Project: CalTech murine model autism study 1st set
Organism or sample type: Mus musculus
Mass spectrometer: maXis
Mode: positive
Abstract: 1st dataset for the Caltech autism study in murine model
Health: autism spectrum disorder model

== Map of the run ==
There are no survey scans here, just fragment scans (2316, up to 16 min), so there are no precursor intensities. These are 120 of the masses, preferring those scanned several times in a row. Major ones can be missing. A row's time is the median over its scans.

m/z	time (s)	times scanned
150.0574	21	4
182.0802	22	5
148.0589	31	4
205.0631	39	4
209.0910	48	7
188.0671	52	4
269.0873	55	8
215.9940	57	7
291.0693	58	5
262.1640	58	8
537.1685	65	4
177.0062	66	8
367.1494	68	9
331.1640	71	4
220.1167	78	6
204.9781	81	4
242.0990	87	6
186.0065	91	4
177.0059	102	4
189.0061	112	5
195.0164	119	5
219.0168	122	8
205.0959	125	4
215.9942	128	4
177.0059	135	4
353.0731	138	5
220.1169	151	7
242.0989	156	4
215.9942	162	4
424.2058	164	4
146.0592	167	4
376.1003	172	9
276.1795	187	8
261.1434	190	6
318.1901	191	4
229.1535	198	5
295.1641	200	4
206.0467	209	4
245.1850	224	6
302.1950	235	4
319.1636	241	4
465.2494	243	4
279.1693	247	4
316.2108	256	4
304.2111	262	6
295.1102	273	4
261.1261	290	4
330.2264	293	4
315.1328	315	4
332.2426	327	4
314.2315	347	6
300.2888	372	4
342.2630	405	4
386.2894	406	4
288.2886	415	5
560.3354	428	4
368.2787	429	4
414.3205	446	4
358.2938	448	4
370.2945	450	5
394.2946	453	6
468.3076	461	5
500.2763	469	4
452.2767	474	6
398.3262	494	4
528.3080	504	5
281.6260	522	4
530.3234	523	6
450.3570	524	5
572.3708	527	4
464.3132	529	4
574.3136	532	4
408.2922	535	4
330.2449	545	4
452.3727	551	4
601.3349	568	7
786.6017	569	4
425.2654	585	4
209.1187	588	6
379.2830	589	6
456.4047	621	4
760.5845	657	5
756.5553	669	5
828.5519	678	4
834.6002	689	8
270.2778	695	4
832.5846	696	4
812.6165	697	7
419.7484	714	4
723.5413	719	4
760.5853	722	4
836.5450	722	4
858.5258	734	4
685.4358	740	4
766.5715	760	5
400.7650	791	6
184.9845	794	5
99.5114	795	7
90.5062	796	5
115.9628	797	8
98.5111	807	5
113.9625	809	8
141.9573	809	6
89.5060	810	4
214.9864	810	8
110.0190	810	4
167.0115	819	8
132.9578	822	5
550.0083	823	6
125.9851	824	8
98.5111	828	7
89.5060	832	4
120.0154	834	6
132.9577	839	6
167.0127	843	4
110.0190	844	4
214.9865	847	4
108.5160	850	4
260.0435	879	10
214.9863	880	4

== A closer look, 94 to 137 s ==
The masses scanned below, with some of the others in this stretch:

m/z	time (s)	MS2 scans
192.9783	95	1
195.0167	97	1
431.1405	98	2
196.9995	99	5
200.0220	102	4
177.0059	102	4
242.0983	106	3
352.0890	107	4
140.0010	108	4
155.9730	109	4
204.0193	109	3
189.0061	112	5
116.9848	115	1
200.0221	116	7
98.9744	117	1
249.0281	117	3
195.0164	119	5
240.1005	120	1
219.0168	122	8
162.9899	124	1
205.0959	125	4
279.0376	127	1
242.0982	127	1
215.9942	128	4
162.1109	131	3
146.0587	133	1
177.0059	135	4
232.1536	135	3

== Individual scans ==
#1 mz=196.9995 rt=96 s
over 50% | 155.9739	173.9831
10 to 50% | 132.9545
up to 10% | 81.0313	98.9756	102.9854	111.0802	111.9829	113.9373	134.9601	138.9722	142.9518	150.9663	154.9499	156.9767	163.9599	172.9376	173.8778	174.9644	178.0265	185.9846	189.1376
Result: Reads as inorganic or metal-containing ion.

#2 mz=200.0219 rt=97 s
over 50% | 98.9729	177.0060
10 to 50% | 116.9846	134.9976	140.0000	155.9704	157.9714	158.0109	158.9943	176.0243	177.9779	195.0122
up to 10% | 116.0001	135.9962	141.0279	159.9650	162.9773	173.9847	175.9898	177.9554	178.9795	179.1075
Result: Likely calcium adduct ion: CaC6H10NO4+.

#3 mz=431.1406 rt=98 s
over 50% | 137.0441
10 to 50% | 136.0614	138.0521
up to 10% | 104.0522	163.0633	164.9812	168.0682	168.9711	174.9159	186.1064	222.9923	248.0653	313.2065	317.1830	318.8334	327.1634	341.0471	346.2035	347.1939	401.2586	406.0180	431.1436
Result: C16H23N4O10+; most likely C16H22N4O10 as [M+H]+. No structure assigned. This scan alone may not settle the call.
Assigned peaks: 341.0471: C14H13O10+; 248.0653: C11H10N3O4+; 136.0614: C7H8N2O+•

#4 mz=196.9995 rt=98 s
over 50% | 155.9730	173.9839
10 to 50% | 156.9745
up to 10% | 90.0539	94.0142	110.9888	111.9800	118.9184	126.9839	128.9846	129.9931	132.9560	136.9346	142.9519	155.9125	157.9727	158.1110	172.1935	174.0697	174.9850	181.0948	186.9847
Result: Reads as inorganic or metal-containing ion.

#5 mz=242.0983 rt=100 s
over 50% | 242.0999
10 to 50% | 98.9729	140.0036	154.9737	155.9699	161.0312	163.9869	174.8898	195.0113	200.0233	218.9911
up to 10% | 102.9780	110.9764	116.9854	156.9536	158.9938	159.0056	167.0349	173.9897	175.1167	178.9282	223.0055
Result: Ion formula C9H17NNaO5+; adduct and structure open. Another ion of the same compound would help confirm this. Much of the strong signal is not assigned to this ion.

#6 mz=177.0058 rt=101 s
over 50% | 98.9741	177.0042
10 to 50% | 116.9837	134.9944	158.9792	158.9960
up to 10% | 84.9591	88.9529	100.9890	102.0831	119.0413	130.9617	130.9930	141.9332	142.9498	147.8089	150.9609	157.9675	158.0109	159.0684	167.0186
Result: Reads as inorganic or metal-containing ion.

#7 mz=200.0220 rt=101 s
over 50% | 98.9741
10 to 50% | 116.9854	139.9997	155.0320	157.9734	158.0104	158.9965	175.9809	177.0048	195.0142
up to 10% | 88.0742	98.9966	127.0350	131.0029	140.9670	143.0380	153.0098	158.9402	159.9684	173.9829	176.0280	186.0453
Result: Likely calcium adduct ion: CaC6H10NO4+. This scan alone may not settle the call.

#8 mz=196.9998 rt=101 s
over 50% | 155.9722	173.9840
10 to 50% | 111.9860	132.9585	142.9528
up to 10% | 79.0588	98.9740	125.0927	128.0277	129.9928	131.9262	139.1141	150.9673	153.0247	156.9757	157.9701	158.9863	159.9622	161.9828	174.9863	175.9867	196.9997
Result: Reads as inorganic or metal-containing ion.

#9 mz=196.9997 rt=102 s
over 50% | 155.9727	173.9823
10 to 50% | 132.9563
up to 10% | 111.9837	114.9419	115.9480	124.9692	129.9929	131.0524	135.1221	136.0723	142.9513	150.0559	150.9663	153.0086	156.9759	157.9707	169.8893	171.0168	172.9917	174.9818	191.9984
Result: Reads as inorganic or metal-containing ion.

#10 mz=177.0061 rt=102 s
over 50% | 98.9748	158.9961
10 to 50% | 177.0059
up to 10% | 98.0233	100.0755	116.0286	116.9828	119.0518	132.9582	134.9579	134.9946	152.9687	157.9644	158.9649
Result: Reads as inorganic or metal-containing ion.

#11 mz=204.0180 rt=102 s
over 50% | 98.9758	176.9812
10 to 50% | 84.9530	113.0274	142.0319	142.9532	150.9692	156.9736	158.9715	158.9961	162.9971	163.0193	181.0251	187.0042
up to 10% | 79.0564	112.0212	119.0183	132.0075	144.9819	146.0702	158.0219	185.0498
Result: Mass differences fit CH3NO to 158.9961.

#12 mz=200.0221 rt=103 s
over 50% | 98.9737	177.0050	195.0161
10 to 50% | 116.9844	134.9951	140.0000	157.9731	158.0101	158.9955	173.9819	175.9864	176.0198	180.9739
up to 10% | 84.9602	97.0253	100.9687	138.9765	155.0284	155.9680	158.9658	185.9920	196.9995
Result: Likely calcium adduct ion: CaC6H10NO4+.

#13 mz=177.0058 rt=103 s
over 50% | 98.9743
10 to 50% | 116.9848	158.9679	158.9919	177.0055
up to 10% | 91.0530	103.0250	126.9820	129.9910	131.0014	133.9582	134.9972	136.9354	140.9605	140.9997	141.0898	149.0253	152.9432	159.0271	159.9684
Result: Reads as inorganic or metal-containing ion.

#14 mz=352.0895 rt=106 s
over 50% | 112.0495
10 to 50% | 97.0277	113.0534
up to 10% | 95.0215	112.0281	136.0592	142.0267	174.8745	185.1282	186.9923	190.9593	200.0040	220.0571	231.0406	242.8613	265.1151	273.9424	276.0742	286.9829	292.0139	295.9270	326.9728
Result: Ion formula probably C11H19N3O8P+.
Assigned peaks: 231.0406: C9H12O5P+; 220.0571: C4H15NO7P+; 185.1282: C9H17N2O2+; 136.0592: C4H10NO4+; 112.0495: C4H6N3O+; 97.0277: C5H5O2+
Ranked candidates for C11H18N3O8P [M+H]+: 22% CCOP(=O)(O)OCC1OC(n2ccc(N)nc2=O)C(O)C1O; 7% COP(=O)(OC)OCC1OC(n2ccc(N)nc2=O)C(O)C1O; 4% CCOC1C(O)C(COP(=O)(O)O)OC1n1ccc(N)nc1=O; 67% not listed

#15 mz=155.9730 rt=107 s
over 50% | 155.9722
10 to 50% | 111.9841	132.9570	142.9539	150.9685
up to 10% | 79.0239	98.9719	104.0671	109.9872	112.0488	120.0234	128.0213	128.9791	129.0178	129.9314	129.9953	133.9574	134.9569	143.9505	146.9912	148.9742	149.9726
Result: Reads as inorganic or metal-containing ion.

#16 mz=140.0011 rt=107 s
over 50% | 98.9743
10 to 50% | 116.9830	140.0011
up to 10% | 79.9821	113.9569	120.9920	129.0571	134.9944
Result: Reads as inorganic or metal-containing ion.

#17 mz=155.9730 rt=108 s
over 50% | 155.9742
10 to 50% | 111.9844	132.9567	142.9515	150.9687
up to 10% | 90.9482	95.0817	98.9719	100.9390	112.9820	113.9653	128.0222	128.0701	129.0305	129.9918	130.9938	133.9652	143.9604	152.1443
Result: Reads as inorganic or metal-containing ion.

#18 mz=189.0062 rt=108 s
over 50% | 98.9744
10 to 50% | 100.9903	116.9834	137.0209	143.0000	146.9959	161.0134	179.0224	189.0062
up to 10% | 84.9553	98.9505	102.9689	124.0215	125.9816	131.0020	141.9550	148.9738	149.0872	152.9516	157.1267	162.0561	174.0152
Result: Mass differences fit C2H2O to 146.9959, CH2O2 to 143.0000. Candidate ion formulas, none certain: C6H6ClN2O3+, score 0.43.

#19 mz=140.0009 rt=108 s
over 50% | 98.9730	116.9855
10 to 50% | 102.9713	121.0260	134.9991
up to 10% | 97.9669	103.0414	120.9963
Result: Reads as inorganic or metal-containing ion.

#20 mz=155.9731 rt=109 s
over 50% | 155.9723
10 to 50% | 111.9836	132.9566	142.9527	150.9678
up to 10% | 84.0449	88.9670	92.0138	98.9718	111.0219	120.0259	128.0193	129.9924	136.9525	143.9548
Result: Reads as inorganic or metal-containing ion.

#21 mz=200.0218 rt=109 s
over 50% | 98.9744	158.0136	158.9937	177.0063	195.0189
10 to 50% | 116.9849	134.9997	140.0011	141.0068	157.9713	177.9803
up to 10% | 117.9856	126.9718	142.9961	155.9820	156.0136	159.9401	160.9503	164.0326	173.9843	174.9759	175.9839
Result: Likely calcium adduct ion: CaC6H10NO4+.

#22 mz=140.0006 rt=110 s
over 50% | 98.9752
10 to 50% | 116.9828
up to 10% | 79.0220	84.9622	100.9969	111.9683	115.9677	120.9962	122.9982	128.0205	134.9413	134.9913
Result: Reads as inorganic or metal-containing ion.

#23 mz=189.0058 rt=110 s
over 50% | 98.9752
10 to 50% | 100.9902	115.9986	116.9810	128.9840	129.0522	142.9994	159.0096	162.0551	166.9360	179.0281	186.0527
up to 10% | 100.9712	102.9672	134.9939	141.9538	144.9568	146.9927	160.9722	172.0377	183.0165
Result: Ion formula probably C6H6ClN2O3+. This scan alone may not settle the call.

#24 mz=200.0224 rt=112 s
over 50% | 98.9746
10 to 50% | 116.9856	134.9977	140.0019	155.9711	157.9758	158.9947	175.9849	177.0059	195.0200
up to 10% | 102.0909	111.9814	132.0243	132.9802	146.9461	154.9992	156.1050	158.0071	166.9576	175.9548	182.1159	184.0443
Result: Likely calcium adduct ion: CaC6H10NO4+.

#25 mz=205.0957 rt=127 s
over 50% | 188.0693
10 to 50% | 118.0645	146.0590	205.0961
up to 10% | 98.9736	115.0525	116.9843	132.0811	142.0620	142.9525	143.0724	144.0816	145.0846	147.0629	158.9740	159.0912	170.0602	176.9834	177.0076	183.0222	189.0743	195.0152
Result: Neutral formula C11H12N2O2 ([M+H]+); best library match Tryptophan, SMILES NC(Cc1c[nH]c2ccccc12)C(=O)O. Ambiguous: O=C(O)CNCc1c[nH]c2ccccc12 fits too. (Organoheterocyclic compounds > Indoles and derivatives).
Assigned peaks: 205.0961: precursor; 188.0693: C11H10NO2+; 159.0912: C10H11N2+; 146.0590: C9H8NO+; 118.0645: C8H8N+

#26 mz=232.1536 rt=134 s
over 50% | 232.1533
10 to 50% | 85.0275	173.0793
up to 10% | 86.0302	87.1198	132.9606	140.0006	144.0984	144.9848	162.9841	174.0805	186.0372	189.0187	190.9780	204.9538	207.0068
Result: CAR 4:0, C11H21NO4, [M+H]+ (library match). (acylcarnitine).
Assigned peaks: 232.1533: precursor; 173.0793: C8H13O4+; 85.0275: C4H5O2+

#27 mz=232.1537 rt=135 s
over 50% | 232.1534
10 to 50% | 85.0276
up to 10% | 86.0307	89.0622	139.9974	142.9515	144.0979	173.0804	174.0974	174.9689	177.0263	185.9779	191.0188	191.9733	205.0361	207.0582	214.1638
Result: Ion formula C11H22NO4+; adduct and structure open. Class: Fatty Acyls.
Assigned peaks: 232.1534: precursor; 173.0804: C8H13O4+; 85.0276: C4H5O2+

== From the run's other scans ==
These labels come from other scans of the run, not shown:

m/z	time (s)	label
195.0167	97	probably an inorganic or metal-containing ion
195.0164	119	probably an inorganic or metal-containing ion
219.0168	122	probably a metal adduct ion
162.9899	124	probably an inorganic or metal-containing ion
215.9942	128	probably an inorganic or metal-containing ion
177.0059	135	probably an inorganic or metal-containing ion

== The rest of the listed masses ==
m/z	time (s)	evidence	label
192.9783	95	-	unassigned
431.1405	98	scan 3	probably C16H22N4O10 [M+H]+
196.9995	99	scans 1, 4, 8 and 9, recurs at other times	probably an inorganic or metal-containing ion (perhaps background, or a peak's tail)
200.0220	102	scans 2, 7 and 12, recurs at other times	probably a calcium adduct ion (perhaps background, or a peak's tail)
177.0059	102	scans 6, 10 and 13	probably an inorganic or metal-containing ion
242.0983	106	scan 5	probably C9H17NNaO5+ (the spectrum may be mixed)
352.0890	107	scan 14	tentatively C11H19N3O8P+
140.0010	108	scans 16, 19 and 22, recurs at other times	probably an inorganic or metal-containing ion (perhaps background, or a peak's tail)
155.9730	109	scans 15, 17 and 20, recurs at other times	probably an inorganic or metal-containing ion (perhaps background, or a peak's tail)
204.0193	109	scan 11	unassigned
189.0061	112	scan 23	tentatively C6H6ClN2O3+
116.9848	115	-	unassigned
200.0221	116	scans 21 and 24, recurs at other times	probably a calcium adduct ion (perhaps background, or a peak's tail)
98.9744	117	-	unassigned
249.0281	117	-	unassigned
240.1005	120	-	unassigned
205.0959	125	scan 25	putatively Tryptophan or an isomer, C11H12N2O2 [M+H]+
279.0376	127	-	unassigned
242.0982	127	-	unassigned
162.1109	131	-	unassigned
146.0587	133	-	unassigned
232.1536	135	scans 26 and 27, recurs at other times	putatively CAR 4:0, C11H21NO4 [M+H]+ (perhaps background, or a peak's tail)